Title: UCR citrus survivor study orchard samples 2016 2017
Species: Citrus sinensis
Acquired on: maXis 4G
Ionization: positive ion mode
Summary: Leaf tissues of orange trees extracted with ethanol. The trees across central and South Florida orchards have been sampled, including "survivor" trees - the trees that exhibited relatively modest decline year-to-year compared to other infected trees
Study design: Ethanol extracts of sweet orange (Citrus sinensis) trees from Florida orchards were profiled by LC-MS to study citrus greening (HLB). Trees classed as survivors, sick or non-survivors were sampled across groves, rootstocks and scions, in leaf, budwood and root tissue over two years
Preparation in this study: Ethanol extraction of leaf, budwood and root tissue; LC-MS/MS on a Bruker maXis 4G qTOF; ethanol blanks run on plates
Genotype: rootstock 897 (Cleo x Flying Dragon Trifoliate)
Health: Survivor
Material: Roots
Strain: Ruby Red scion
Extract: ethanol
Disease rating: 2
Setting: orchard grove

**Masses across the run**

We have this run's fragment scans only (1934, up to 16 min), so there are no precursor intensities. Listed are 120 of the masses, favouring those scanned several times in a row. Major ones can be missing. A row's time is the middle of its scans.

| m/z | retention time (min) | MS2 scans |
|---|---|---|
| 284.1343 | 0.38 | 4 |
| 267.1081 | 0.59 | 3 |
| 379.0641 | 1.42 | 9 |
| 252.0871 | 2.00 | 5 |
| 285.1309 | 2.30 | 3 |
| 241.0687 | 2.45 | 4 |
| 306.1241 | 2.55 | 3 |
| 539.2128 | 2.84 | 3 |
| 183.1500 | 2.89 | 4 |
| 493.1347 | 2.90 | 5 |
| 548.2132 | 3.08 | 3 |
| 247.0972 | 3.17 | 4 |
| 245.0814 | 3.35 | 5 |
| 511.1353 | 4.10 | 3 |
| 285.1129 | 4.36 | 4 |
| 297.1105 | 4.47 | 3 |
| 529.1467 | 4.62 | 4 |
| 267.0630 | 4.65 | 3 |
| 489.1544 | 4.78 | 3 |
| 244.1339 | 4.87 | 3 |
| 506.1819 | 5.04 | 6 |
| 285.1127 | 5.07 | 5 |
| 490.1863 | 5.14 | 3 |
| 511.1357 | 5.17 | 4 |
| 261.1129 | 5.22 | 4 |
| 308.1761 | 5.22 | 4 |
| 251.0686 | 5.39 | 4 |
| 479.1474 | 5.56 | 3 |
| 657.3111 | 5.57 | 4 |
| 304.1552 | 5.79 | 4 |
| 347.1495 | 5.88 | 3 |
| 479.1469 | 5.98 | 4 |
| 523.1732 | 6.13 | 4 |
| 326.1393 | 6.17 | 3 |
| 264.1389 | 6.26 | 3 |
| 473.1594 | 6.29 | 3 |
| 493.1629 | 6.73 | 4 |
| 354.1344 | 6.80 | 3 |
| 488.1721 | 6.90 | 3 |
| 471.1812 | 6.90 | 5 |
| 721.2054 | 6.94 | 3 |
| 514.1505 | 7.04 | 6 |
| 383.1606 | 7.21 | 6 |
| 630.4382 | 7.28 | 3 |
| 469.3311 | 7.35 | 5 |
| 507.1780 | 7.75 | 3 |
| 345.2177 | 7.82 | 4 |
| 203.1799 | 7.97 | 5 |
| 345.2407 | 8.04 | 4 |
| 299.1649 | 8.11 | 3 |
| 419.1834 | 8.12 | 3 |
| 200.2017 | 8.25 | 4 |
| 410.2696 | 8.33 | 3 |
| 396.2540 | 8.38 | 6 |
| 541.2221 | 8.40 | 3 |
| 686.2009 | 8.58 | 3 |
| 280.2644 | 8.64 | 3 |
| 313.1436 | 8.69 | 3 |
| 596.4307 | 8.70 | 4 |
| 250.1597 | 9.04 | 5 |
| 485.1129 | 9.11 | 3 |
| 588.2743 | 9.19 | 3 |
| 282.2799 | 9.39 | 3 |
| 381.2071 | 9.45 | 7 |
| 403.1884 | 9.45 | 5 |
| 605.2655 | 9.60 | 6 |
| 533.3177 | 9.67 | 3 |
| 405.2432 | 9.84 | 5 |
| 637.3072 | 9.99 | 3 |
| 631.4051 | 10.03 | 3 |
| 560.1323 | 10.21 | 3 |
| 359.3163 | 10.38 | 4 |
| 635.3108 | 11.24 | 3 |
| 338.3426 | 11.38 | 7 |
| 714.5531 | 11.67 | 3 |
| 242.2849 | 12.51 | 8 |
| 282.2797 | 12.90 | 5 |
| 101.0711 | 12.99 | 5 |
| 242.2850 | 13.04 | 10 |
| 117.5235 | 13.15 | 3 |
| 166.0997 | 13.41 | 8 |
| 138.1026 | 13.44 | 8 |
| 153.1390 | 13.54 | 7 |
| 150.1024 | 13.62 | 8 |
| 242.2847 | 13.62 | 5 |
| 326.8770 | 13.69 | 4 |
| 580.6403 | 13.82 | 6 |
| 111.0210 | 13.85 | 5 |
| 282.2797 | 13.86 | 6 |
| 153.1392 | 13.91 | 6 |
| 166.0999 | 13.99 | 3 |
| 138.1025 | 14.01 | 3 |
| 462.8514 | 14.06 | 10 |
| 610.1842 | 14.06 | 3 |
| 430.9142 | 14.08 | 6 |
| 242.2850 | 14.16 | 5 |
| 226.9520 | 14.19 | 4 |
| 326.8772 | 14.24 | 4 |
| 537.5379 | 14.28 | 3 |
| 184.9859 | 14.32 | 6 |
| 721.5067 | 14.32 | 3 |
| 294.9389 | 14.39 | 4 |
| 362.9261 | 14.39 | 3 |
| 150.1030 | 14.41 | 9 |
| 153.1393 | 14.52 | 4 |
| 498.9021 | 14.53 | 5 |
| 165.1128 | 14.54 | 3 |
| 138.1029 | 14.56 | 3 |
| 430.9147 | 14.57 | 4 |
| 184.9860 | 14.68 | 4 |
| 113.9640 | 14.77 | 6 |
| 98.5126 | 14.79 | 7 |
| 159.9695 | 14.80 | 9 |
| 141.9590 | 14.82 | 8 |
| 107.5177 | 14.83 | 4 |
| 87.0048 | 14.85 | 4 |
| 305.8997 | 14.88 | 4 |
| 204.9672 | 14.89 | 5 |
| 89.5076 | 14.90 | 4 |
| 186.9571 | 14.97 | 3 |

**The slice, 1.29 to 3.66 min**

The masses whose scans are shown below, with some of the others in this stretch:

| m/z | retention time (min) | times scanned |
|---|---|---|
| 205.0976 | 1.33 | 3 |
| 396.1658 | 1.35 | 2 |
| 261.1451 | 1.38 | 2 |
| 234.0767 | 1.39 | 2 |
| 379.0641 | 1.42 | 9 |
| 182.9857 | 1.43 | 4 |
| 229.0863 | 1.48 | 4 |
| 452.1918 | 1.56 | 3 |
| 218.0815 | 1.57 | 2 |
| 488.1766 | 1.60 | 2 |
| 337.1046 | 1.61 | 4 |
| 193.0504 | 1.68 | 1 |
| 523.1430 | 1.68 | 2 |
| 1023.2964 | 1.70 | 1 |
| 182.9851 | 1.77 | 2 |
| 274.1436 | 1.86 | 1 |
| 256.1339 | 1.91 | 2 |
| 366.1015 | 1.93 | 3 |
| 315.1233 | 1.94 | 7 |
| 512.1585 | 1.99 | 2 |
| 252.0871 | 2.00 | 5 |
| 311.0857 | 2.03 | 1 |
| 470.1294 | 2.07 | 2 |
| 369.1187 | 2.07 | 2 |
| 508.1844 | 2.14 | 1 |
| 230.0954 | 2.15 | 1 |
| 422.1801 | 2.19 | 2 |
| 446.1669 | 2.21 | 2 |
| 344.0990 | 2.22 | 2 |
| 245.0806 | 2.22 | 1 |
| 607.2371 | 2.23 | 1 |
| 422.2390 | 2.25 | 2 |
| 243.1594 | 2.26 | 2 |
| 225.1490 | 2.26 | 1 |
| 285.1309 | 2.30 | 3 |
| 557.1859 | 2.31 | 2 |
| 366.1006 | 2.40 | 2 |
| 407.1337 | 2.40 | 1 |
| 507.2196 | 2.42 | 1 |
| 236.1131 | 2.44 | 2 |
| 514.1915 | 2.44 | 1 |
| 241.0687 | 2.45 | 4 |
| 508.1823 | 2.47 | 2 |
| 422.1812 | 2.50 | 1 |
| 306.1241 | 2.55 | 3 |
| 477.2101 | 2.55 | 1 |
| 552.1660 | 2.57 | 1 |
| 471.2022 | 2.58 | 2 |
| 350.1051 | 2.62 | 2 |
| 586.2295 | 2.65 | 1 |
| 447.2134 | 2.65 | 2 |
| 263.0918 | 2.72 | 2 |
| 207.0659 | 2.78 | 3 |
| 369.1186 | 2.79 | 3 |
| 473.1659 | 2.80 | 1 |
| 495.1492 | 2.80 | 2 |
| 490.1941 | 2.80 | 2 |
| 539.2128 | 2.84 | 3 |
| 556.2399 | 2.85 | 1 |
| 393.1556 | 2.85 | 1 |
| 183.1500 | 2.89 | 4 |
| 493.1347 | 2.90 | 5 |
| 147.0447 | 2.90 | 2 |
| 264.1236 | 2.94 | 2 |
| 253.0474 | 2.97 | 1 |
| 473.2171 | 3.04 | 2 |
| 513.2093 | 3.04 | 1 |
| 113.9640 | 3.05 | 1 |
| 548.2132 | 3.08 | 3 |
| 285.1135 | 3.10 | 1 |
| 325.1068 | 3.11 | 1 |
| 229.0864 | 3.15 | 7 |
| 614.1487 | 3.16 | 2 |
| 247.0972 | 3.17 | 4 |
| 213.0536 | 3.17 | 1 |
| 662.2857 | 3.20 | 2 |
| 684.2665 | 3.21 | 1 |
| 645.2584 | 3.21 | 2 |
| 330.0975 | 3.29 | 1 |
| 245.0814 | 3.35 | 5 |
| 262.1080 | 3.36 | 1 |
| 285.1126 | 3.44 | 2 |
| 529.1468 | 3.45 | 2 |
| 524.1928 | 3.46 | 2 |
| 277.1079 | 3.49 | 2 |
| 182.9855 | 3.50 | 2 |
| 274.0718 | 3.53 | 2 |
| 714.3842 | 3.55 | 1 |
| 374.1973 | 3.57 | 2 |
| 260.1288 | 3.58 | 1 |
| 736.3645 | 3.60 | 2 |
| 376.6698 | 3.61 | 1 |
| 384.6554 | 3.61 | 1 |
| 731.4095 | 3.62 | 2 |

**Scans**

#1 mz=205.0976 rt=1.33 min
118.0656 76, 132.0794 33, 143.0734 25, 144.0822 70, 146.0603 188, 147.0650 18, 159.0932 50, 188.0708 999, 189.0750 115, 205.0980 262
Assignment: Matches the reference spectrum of Tryptophan. Formula C11H12N2O2, ion [M+H]+, structure NC(Cc1c[nH]c2ccccc12)C(=O)O. The spectrum does not separate it from O=C(O)CNCc1c[nH]c2ccccc12.
Peak formulas, by exact mass:
  205.0980 = C11H13N2O2+ (precursor)
  188.0708 = C11H10NO2+ (NH3 lost)
  159.0932 = C10H11N2+ (CH2O2 lost)
  146.0603 = C9H8NO+ (C2H5NO lost)
  144.0822 = C10H10N+ (CH3NO2 lost)
  118.0656 = C8H8N+ (C3H5NO2 lost)

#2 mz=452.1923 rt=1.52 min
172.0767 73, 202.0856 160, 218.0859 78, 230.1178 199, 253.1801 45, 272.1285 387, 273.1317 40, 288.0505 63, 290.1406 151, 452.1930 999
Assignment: Likely formula C22H29NO9 ([M+H]+, ion C22H30NO9+). This scan alone may not settle the call.
Peak formulas, by exact mass:
  452.1930 = C22H30NO9+ (precursor)
  290.1406 = C16H20NO4+
  272.1285 = C16H18NO3+
  253.1801 = C15H25O3+
  230.1178 = C14H16NO2+
  202.0856 = C12H12NO2+
  172.0767 = C11H10NO+

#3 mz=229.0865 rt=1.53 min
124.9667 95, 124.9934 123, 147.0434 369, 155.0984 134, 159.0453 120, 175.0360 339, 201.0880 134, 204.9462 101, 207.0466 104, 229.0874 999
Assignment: Tentative composition C14H13O3+.

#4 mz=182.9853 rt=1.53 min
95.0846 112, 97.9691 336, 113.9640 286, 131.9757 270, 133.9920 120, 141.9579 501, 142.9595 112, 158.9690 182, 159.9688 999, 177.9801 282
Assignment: Likely inorganic or metal-containing ion.

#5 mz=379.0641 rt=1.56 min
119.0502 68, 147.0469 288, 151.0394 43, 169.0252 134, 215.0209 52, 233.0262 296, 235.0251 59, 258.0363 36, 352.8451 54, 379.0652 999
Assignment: Tentatively Coumaroyl + C6H9O8, O=C(C=Cc1ccc(O)cc1)OC(C(=O)O)C(O)C(O)C(O)C(=O)O (C15H16O10, [M+Na]+).
Structure candidates for C15H16O10 [M+Na]+, most likely first:
  61% Coumaroyl + C6H9O8, O=C(C=Cc1ccc(O)cc1)OC(C(=O)O)C(O)C(O)C(O)C(=O)O
  39% other
Peak formulas, by exact mass:
  379.0652 = C15H16NaO10+ (precursor)
  235.0251 = C11H7O6+
  233.0262 = C6H10NaO8+
  215.0209 = C8H7O7+
  169.0252 = C9H6NaO2+
  151.0394 = C8H7O3+
  119.0502 = C8H7O+

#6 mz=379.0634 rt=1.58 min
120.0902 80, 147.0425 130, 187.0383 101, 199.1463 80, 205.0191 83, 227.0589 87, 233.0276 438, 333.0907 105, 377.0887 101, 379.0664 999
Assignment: [M+Na]+ of C15H16O10; a weak lead is Coumaroyl + C6H9O8, O=C(C=Cc1ccc(O)cc1)OC(C(=O)O)C(O)C(O)C(O)C(=O)O or something close to it. This scan alone may not settle the call.
Structure candidates for C15H16O10 [M+Na]+, most likely first:
  22% Coumaroyl + C6H9O8, O=C(C=Cc1ccc(O)cc1)OC(C(=O)O)C(O)C(O)C(O)C(=O)O
  78% other
Peak formulas, by exact mass:
  379.0664 = C15H16NaO10+ (precursor)
  233.0276 = C6H10NaO8+
  147.0425 = C7H8NaO2+

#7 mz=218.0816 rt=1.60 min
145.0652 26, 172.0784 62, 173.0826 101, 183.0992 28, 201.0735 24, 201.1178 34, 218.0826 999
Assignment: Likely formula C12H11NO3 ([M+H]+, ion C12H12NO3+).

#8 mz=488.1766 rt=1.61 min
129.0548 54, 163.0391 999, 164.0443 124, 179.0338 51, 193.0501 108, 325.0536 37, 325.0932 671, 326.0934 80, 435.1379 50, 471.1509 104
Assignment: [M+NH4]+ of C21H26O12; a weak lead is CC1OC(OCC2OC(Oc3ccc4ccc(=O)oc4c3)C(O)C(O)C2O)C(O)C(O)C1O or something close to it. Class: Coumarins and derivatives.
Peak formulas, by exact mass:
  471.1509 = C21H27O12+ (NH3 lost)
  325.0932 = C15H17O8+
  193.0501 = C10H9O4+
  179.0338 = C9H7O4+
  163.0391 = C9H7O3+
  129.0548 = C6H9O3+

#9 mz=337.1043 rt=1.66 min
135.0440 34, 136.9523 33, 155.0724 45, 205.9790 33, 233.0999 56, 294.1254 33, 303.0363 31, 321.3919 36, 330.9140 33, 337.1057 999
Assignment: Tentative composition C18H18NaO5+. This scan alone may not settle the call.

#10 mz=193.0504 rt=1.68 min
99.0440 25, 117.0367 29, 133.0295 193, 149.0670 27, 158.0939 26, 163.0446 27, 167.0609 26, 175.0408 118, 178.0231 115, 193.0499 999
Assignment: Ion formula C10H9O4+; adduct and structure open. Possibly formed in the source.

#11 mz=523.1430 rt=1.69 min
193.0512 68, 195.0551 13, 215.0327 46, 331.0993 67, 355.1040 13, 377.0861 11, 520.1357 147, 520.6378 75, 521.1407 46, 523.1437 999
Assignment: Ion formula C22H28NaO13+; adduct and structure open.

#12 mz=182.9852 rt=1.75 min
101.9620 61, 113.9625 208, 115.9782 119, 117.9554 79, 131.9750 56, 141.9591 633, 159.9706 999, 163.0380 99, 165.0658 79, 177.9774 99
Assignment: Likely inorganic or metal-containing ion.

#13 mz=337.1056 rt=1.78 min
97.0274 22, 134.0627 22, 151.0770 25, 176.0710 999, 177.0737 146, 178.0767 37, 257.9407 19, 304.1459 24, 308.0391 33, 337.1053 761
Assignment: Tentative composition C18H18NaO5+. This scan alone may not settle the call. Much of the strong signal is not assigned to this ion.

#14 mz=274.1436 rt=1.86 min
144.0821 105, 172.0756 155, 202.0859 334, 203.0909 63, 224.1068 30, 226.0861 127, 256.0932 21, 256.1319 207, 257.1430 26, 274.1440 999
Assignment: Likely formula C16H19NO3 ([M+H]+, ion C16H20NO3+). Class: Quinolines and derivatives.
Structure candidates, most likely first:
  14% COc1c(CC2OC2(C)C)c(=O)n(C)c2ccccc12 as [M+H]+
  11% Edulinine, COc1c(CC(O)C(C)(C)O)c(=O)n(C)c2ccccc12 as [M+H-H2O]+
  11% Orijanone, COc1c(CC(=O)C(C)C)c(=O)n(C)c2ccccc12 as [M+H]+
  6% COc1c2c(nc3c(C)cccc13)OC(C(C)(C)O)C2 as [M+H]+ (in silico)
  58% other
Peak formulas, by exact mass:
  274.1440 = C16H20NO3+ (precursor)
  256.1319 = C16H18NO2+ (H2O lost)
  226.0861 = C14H12NO2+
  224.1068 = C15H14NO+
  202.0859 = C12H12NO2+ (C4H8O lost)
  172.0756 = C11H10NO+
  144.0821 = C10H10N+

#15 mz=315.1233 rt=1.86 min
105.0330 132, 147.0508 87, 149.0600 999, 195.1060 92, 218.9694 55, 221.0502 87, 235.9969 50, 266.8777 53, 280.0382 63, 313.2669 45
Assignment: Tentative composition C18H19O5+. This scan alone may not settle the call.
Peak formulas, by exact mass:
  149.0600 = C9H9O2+
  105.0330 = C7H5O+

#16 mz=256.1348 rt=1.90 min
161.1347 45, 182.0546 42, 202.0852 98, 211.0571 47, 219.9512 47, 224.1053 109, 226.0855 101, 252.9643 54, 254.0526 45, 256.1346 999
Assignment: Ion formula C16H18NO2+; adduct and structure open. This scan alone may not settle the call.

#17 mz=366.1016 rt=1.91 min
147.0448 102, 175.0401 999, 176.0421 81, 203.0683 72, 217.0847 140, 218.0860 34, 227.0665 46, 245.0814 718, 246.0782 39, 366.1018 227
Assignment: Tentative composition C17H20NO6S+.
Peak formulas, by exact mass:
  366.1018 = C17H20NO6S+ (precursor)
  245.0814 = C14H13O4+
  217.0847 = C13H13O3+
  175.0401 = C10H7O3+
  147.0448 = C9H7O2+

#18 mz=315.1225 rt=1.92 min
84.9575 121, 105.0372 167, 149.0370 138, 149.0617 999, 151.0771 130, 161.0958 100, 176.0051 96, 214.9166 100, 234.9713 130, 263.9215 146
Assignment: Tentative composition C18H19O5+. Much of the strong signal is not assigned to this ion.

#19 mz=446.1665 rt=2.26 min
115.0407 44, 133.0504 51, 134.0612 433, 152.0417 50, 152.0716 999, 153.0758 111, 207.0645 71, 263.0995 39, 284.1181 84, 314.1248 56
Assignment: Likely formula C19H27NO11 ([M+H]+, ion C19H28NO11+).
Structure candidates for C19H27NO11 [M+H]+, most likely first:
  7% Lucuminamide, NC(=O)C(OC1OC(COC2OCC(O)C(O)C2O)C(O)C(O)C1O)c1ccccc1
  5% CNc1ccccc1C(=O)OC1OC(COC2OCC(O)C(O)C2O)C(O)C(O)C1O (in silico)
  3% CNc1ccccc1C(=O)OC1OC(COC2OCC(O)(CO)C2O)C(O)C(O)C1O (in silico)
  85% other
Peak formulas, by exact mass:
  314.1248 = C14H20NO7+
  207.0645 = C11H11O4+
  152.0716 = C8H10NO2+
  134.0612 = C8H8NO+
  133.0504 = C5H9O4+
  115.0407 = C5H7O3+

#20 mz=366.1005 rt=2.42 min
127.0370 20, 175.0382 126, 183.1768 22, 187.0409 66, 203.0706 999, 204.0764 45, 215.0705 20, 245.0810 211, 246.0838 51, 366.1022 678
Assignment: Ion formula C17H20NO6S+; adduct and structure open.
Peak formulas, by exact mass:
  366.1022 = C17H20NO6S+ (precursor)
  245.0810 = C14H13O4+
  203.0706 = C12H11O3+
  187.0409 = C11H7O3+
  175.0382 = C10H7O3+

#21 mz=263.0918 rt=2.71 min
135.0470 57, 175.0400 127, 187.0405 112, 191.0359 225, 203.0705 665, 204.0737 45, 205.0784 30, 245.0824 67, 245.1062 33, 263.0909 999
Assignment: Ion formula C14H15O5+; adduct and structure open.
Peak formulas, by exact mass:
  263.0909 = C14H15O5+ (precursor)
  245.0824 = C14H13O4+ (H2O lost)
  203.0705 = C12H11O3+ (C2H4O2 lost)
  191.0359 = C10H7O4+ (C4H8O lost)
  187.0405 = C11H7O3+ (C3H8O2 lost)
  175.0400 = C10H7O3+ (C4H8O2 lost)

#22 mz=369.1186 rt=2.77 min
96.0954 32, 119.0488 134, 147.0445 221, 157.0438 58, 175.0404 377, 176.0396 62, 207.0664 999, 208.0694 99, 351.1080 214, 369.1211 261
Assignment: Ion formula C17H21O9+; adduct and structure open.
Peak formulas, by exact mass:
  369.1211 = C17H21O9+ (precursor)
  351.1080 = C17H19O8+ (H2O lost)
  207.0664 = C11H11O4+
  175.0404 = C10H7O3+
  147.0445 = C9H7O2+
  119.0488 = C8H7O+

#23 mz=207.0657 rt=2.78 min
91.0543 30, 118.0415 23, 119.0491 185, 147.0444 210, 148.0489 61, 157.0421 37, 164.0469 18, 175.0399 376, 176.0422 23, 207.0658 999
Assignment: Ion formula C11H11O4+; adduct and structure open.
Peak formulas, by exact mass:
  207.0658 = C11H11O4+ (precursor)
  175.0399 = C10H7O3+ (CH4O lost)
  147.0444 = C9H7O2+ (C2H4O2 lost)
  119.0491 = C8H7O+ (C3H4O3 lost)
  91.0543 = C7H7+

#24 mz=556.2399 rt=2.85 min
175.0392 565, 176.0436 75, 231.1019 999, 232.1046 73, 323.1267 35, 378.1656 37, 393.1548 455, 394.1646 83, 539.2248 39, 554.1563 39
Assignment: Likely formula C26H34O12 ([M+NH4]+, ion C26H38NO12+).
Structure candidates for C26H34O12 [M+NH4]+, most likely first:
  15% CC(C)=CCc1c(OC2OC(COC3OC(C)C(O)C(O)C3O)C(O)C(O)C2O)ccc2ccc(=O)oc12 (in silico)
  5% CC(C)=CCc1cc2ccc(=O)oc2cc1OC1OC(COC2OC(C)C(O)C(O)C2O)C(O)C(O)C1O (in silico)
  80% other
Peak formulas, by exact mass:
  394.1646 = C23H24NO5+
  393.1548 = C20H25O8+
  231.1019 = C14H15O3+
  175.0392 = C10H7O3+

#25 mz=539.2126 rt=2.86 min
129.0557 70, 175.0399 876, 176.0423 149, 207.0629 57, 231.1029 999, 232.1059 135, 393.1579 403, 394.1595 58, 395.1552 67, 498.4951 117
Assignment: Comes out with scan 24, and the two masses fit one molecule, C26H34O12, as [M+NH4]+ there and [M+H]+ here. So this ion is probably C26H35O12+.
Structure candidates for C26H34O12 [M+H]+, most likely first:
  18% CC(C)=CCc1c(OC2OC(COC3OC(C)C(O)C(O)C3O)C(O)C(O)C2O)ccc2ccc(=O)oc12 (in silico)
  82% other
Peak formulas, by exact mass:
  395.1552 = C16H27O11+
  393.1579 = C20H25O8+
  231.1029 = C14H15O3+
  175.0399 = C10H7O3+
  129.0557 = C6H9O3+

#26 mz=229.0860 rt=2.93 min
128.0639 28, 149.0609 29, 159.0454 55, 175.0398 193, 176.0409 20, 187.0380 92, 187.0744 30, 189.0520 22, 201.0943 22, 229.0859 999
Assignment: Ion formula C14H13O3+; adduct and structure open.
Peak formulas, by exact mass:
  229.0859 = C14H13O3+ (precursor)
  187.0744 = C12H11O2+ (C2H2O lost)
  187.0380 = C11H7O3+ (C3H6 lost)
  175.0398 = C10H7O3+ (C4H6 lost)
  159.0454 = C10H7O2+ (C4H6O lost)
  149.0609 = C9H9O2+ (C5H4O lost)

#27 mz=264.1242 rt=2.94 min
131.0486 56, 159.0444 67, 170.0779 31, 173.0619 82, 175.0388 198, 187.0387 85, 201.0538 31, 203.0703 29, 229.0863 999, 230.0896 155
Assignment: Likely formula C14H14O4 ([M+NH4]+, ion C14H18NO4+).
Structure candidates for C14H14O4 [M+NH4]+, most likely first:
  10% CC1(C)Oc2ccc3ccc(=O)oc3c2CC1O
  90% other
Peak formulas, by exact mass:
  229.0863 = C14H13O3+ (H2O + NH3 lost)
  187.0387 = C11H7O3+
  175.0388 = C10H7O3+ (C4H11NO lost)
  159.0444 = C10H7O2+
  131.0486 = C9H7O+

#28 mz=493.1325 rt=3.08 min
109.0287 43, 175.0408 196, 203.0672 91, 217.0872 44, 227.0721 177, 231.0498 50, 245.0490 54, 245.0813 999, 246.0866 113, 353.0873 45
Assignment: Ion formula C23H25O12+; adduct and structure open.
Peak formulas, by exact mass:
  353.0873 = C16H17O9+
  245.0813 = C14H13O4+
  245.0490 = C6H13O10+
  231.0498 = C9H11O7+
  227.0721 = C14H11O3+
  217.0872 = C13H13O3+
  175.0408 = C10H7O3+
  109.0287 = C6H5O2+

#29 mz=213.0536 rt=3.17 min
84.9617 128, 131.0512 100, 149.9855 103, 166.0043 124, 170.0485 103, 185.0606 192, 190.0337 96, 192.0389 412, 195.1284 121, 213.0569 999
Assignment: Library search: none. No formula scored well. Mass differences fit CO to 185.0606, HNCO to 170.0485.

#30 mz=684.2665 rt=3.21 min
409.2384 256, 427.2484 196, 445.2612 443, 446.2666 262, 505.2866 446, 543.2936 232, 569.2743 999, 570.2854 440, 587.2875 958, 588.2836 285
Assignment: Tentative composition C30H47NNaO13S+. This ion alone may not settle the call.
Peak formulas, by exact mass:
  569.2743 = C27H46NaO9S+
  543.2936 = C29H44NaO8+

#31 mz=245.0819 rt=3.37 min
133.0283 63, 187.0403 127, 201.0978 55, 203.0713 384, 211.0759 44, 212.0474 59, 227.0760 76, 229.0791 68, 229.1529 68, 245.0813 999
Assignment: Tentative composition C14H13O4+.
Structure candidates, most likely first:
  5% 7-methoxy-8-[(E)-3-oxobut-1-enyl]chromen-2-one, COc1ccc2ccc(=O)oc2c1C=CC(C)=O as [M+H]+
  5% Khellactone, CC1(C)Oc2ccc3ccc(=O)oc3c2C(O)C1O as [M+H-H2O]+
  4% Suberenone, COc1cc2oc(=O)ccc2cc1C=CC(C)=O as [M+H]+
  86% other
Peak formulas, by exact mass:
  245.0813 = C14H13O4+ (precursor)
  203.0713 = C12H11O3+ (C2H2O lost)
  187.0403 = C11H7O3+ (C3H6O lost)
  133.0283 = C8H5O2+

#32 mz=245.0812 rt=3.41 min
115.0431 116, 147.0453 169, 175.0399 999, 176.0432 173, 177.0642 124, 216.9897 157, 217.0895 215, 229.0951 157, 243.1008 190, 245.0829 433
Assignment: Likely formula C14H12O4 ([M+H]+, ion C14H13O4+).
Structure candidates, most likely first:
  4% CC1(C)Oc2ccc3ccc(=O)oc3c2CC1=O as [M+H]+
  3% Khellactone, CC1(C)Oc2ccc3ccc(=O)oc3c2C(O)C1O as [M+H-H2O]+
  3% CC(C=O)=CCc1c(O)ccc2ccc(=O)oc12 as [M+H]+ (in silico)
  90% other
Peak formulas, by exact mass:
  245.0829 = C14H13O4+ (precursor)
  175.0399 = C10H7O3+ (C4H6O lost)
  147.0453 = C9H7O2+ (C5H6O2 lost)

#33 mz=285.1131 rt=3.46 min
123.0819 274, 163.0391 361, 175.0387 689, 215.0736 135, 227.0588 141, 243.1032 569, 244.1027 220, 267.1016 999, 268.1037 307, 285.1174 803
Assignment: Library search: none. Candidate ion formulas, none certain: C17H17O4+, score 0.95. Top candidate: [M+H]+ of C17H16O4. Under C17H17O4+: fragment formulas: 267.1016 C17H15O3+, 243.1032 C15H15O3+, 175.0387 C10H7O3+, 163.0391 C9H7O3+, 123.0819 C8H11O+. Mass differences fit C2H2O to 243.1032.

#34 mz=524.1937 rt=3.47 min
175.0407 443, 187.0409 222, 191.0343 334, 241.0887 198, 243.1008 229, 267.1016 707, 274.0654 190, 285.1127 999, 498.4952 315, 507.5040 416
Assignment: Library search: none. Candidate ion formulas, none certain: C25H34NO9S+, score 0.13; C19H35NNaO14+, score 0.08.

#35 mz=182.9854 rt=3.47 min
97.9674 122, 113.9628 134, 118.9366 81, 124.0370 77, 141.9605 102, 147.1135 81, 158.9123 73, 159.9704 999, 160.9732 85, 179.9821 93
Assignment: Likely inorganic or metal-containing ion.

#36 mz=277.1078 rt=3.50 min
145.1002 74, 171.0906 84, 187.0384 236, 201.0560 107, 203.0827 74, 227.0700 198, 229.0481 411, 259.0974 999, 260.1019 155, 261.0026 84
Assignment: Likely formula C15H16O5 ([M+H]+, ion C15H17O5+). This scan alone may not settle the call.
Peak formulas, by exact mass:
  259.0974 = C15H15O4+ (H2O lost)
  227.0700 = C14H11O3+
  201.0560 = C12H9O3+ (C3H8O2 lost)
  187.0384 = C11H7O3+ (C4H10O2 lost)

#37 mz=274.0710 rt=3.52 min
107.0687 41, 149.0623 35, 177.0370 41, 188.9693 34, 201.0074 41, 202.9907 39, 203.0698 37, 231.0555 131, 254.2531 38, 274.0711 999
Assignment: Tentative composition C14H12NO5+.

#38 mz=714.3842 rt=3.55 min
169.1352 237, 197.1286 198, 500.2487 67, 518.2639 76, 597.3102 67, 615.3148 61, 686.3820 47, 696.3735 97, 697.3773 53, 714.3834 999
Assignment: Ion formula C35H52N7O9+; adduct and structure open.
Peak formulas, by exact mass:
  714.3834 = C35H52N7O9+ (precursor)
  696.3735 = C35H50N7O8+ (H2O lost)
  615.3148 = C30H43N6O8+ (C5H9NO lost)
  197.1286 = C10H17N2O2+
  169.1352 = C9H17N2O+

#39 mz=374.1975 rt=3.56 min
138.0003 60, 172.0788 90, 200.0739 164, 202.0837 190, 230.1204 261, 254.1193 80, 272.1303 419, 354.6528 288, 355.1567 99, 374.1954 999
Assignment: Ion formula C21H28NO5+; adduct and structure open. This scan alone may not settle the call.

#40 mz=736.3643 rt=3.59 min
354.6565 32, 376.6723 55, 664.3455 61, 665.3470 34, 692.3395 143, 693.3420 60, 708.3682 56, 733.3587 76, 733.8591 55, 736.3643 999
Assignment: Likely formula C35H51N7O9 ([M+Na]+, ion C35H51N7NaO9+).
Peak formulas, by exact mass:
  736.3643 = C35H51N7NaO9+ (precursor)
  708.3682 = C34H51N7NaO8+ (CO lost)

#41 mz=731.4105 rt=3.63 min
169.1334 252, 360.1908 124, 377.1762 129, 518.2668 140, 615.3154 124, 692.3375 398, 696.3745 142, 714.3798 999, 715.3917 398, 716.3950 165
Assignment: Comes out with scan 40, and together they fit one molecule, C35H51N7O9, as [M+Na]+ there and [M+NH4]+ here. That would make the ion C35H55N8O9+.
Peak formulas, by exact mass:
  714.3798 = C35H52N7O9+ (NH3 lost)
  696.3745 = C35H50N7O8+ (H2O + NH3 lost)
  615.3154 = C30H43N6O8+
  169.1334 = C9H17N2O+

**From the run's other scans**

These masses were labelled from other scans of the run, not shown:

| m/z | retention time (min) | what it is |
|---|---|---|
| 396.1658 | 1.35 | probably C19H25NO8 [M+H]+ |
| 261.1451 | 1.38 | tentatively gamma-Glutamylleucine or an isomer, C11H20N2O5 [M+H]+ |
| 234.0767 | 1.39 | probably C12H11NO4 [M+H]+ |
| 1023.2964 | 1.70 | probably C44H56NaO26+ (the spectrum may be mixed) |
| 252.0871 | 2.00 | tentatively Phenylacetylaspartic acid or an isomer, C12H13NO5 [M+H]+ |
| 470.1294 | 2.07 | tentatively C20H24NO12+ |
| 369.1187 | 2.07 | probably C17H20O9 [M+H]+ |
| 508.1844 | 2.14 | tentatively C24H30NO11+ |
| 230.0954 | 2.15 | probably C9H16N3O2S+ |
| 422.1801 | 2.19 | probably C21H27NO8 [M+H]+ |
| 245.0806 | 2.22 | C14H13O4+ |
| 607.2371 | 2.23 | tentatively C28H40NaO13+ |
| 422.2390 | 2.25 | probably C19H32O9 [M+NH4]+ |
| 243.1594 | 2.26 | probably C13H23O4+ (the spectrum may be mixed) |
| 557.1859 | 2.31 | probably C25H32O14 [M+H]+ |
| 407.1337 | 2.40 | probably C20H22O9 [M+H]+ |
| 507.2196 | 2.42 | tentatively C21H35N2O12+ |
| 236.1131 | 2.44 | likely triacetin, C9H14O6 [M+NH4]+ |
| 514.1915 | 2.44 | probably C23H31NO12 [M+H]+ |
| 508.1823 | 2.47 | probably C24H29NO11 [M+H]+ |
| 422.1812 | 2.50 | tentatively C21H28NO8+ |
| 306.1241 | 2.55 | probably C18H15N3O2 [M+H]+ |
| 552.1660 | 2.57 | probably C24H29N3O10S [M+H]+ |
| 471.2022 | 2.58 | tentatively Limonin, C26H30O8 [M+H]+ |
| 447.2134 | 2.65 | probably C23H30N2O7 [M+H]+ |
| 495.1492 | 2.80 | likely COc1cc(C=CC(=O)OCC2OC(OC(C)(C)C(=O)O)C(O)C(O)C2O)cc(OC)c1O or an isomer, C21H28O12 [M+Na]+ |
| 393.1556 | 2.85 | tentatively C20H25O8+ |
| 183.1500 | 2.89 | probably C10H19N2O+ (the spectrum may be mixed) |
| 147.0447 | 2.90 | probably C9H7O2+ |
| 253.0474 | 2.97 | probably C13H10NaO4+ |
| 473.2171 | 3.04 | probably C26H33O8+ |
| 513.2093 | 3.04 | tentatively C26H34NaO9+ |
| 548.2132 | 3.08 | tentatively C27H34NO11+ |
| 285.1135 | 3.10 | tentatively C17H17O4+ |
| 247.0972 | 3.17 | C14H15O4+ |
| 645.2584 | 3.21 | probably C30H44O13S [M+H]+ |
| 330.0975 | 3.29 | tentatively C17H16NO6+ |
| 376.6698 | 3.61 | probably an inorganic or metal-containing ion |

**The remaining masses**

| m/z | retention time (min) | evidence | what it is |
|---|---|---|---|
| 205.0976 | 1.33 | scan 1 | putatively Tryptophan or an isomer, C11H12N2O2 [M+H]+ |
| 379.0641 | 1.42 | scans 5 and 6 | tentatively Coumaroyl + C6H9O8, C15H16O10 [M+Na]+ |
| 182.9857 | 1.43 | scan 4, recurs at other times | probably an inorganic or metal-containing ion (perhaps background, or a peak's tail) |
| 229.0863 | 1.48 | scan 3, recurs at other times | tentatively C14H13O3+ (perhaps background, or a peak's tail) |
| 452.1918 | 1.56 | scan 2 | probably C22H29NO9 [M+H]+ |
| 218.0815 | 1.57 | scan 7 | probably C12H11NO3 [M+H]+ |
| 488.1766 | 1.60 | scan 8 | tentatively CC1OC(OCC2OC(Oc3ccc4ccc(=O)oc4c3)C(O)C(O)C2O)C(O)C(O)C1O or an isomer, C21H26O12 [M+NH4]+ |
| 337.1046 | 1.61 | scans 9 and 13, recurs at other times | tentatively C18H18NaO5+ (perhaps background, or a peak's tail) |
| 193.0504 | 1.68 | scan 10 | probably C10H9O4+ |
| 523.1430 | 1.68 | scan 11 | probably C22H28NaO13+ |
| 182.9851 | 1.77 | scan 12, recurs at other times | probably an inorganic or metal-containing ion (perhaps background, or a peak's tail) |
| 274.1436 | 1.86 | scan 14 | probably C16H19NO3 [M+H]+ |
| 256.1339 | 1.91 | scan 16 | probably C16H18NO2+ |
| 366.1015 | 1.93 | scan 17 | tentatively C17H20NO6S+ |
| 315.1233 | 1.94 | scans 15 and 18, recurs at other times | tentatively C18H19O5+ (perhaps background, or a peak's tail) |
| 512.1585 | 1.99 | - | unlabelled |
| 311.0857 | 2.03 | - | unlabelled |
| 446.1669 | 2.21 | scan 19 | probably C19H27NO11 [M+H]+ |
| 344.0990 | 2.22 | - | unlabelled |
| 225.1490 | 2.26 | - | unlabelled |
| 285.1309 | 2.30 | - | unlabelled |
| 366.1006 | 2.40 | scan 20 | C17H20NO6S+ |
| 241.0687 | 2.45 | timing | probably [M+Na]+ of the molecule that gives 236.1131 (likely triacetin) |
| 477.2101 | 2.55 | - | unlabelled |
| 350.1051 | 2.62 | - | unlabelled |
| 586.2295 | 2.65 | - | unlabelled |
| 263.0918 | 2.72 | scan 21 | C14H15O5+ |
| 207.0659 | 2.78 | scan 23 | C11H11O4+ |
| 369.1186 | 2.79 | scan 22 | C17H21O9+ |
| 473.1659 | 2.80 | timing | probably [M+H]+ of the molecule that gives 495.1492 (C21H28O12) |
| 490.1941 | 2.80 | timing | probably [M+NH4]+ of the molecule that gives 495.1492 (C21H28O12) |
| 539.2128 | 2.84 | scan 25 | probably C26H34O12 [M+H]+ |
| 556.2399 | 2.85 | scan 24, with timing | probably [M+NH4]+ of the molecule that gives 539.2128 (C26H34O12) |
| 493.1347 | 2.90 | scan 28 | C23H25O12+ |
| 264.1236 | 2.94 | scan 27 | probably C14H14O4 [M+NH4]+ |
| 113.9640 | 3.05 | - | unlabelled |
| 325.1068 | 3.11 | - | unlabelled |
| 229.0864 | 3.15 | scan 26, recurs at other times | C14H13O3+ (perhaps background, or a peak's tail) |
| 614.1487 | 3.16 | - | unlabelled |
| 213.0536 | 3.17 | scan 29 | unlabelled |
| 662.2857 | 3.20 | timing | probably [M+NH4]+ of the molecule that gives 645.2584 (C30H44O13S) |
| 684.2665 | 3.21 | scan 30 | tentatively C30H47NNaO13S+ |
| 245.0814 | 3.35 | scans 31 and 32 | probably C14H12O4 [M+H]+ |
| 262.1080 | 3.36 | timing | probably [M+NH4]+ of the molecule that gives 245.0814 (C14H12O4) |
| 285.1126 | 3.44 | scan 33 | unlabelled |
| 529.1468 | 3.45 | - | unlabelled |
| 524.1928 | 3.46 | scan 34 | unlabelled |
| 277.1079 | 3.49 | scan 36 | probably C15H16O5 [M+H]+ |
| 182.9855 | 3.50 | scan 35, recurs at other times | probably an inorganic or metal-containing ion (perhaps background, or a peak's tail) |
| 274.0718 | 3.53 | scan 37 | tentatively C14H12NO5+ |
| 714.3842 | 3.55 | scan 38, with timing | probably [M+H]+ of the molecule that gives 731.4095 (C35H51N7O9) |
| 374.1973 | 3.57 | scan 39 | probably C21H28NO5+ |
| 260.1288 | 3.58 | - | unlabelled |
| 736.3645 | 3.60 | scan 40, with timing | probably [M+Na]+ of the molecule that gives 731.4095 (C35H51N7O9) |
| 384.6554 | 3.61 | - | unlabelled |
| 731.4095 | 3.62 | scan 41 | probably C35H51N7O9 [M+NH4]+ |

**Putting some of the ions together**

- At 2.44 min, 2 masses probably come from one molecule, likely triacetin (C9H14O6): 236.1131 [M+NH4]+ and 241.0687 [M+Na]+.
- At 2.80 min, 3 masses probably come from one molecule, likely COc1cc(C=CC(=O)OCC2OC(OC(C)(C)C(=O)O)C(O)C(O)C2O)cc(OC)c1O or an isomer (C21H28O12): 495.1492 [M+Na]+, 473.1659 [M+H]+ and 490.1941 [M+NH4]+.
- At 2.84 min, 2 masses probably come from one molecule, C26H34O12: 539.2128 [M+H]+ and 556.2399 [M+NH4]+.
- At 3.21 min, 2 masses probably come from one molecule, C30H44O13S: 645.2584 [M+H]+ and 662.2857 [M+NH4]+.
- At 3.35 min, 2 masses probably come from one molecule, C14H12O4: 245.0814 [M+H]+ and 262.1080 [M+NH4]+.
- At 3.62 min, 3 masses probably come from one molecule, C35H51N7O9: 731.4095 [M+NH4]+, 714.3842 [M+H]+ and 736.3645 [M+Na]+.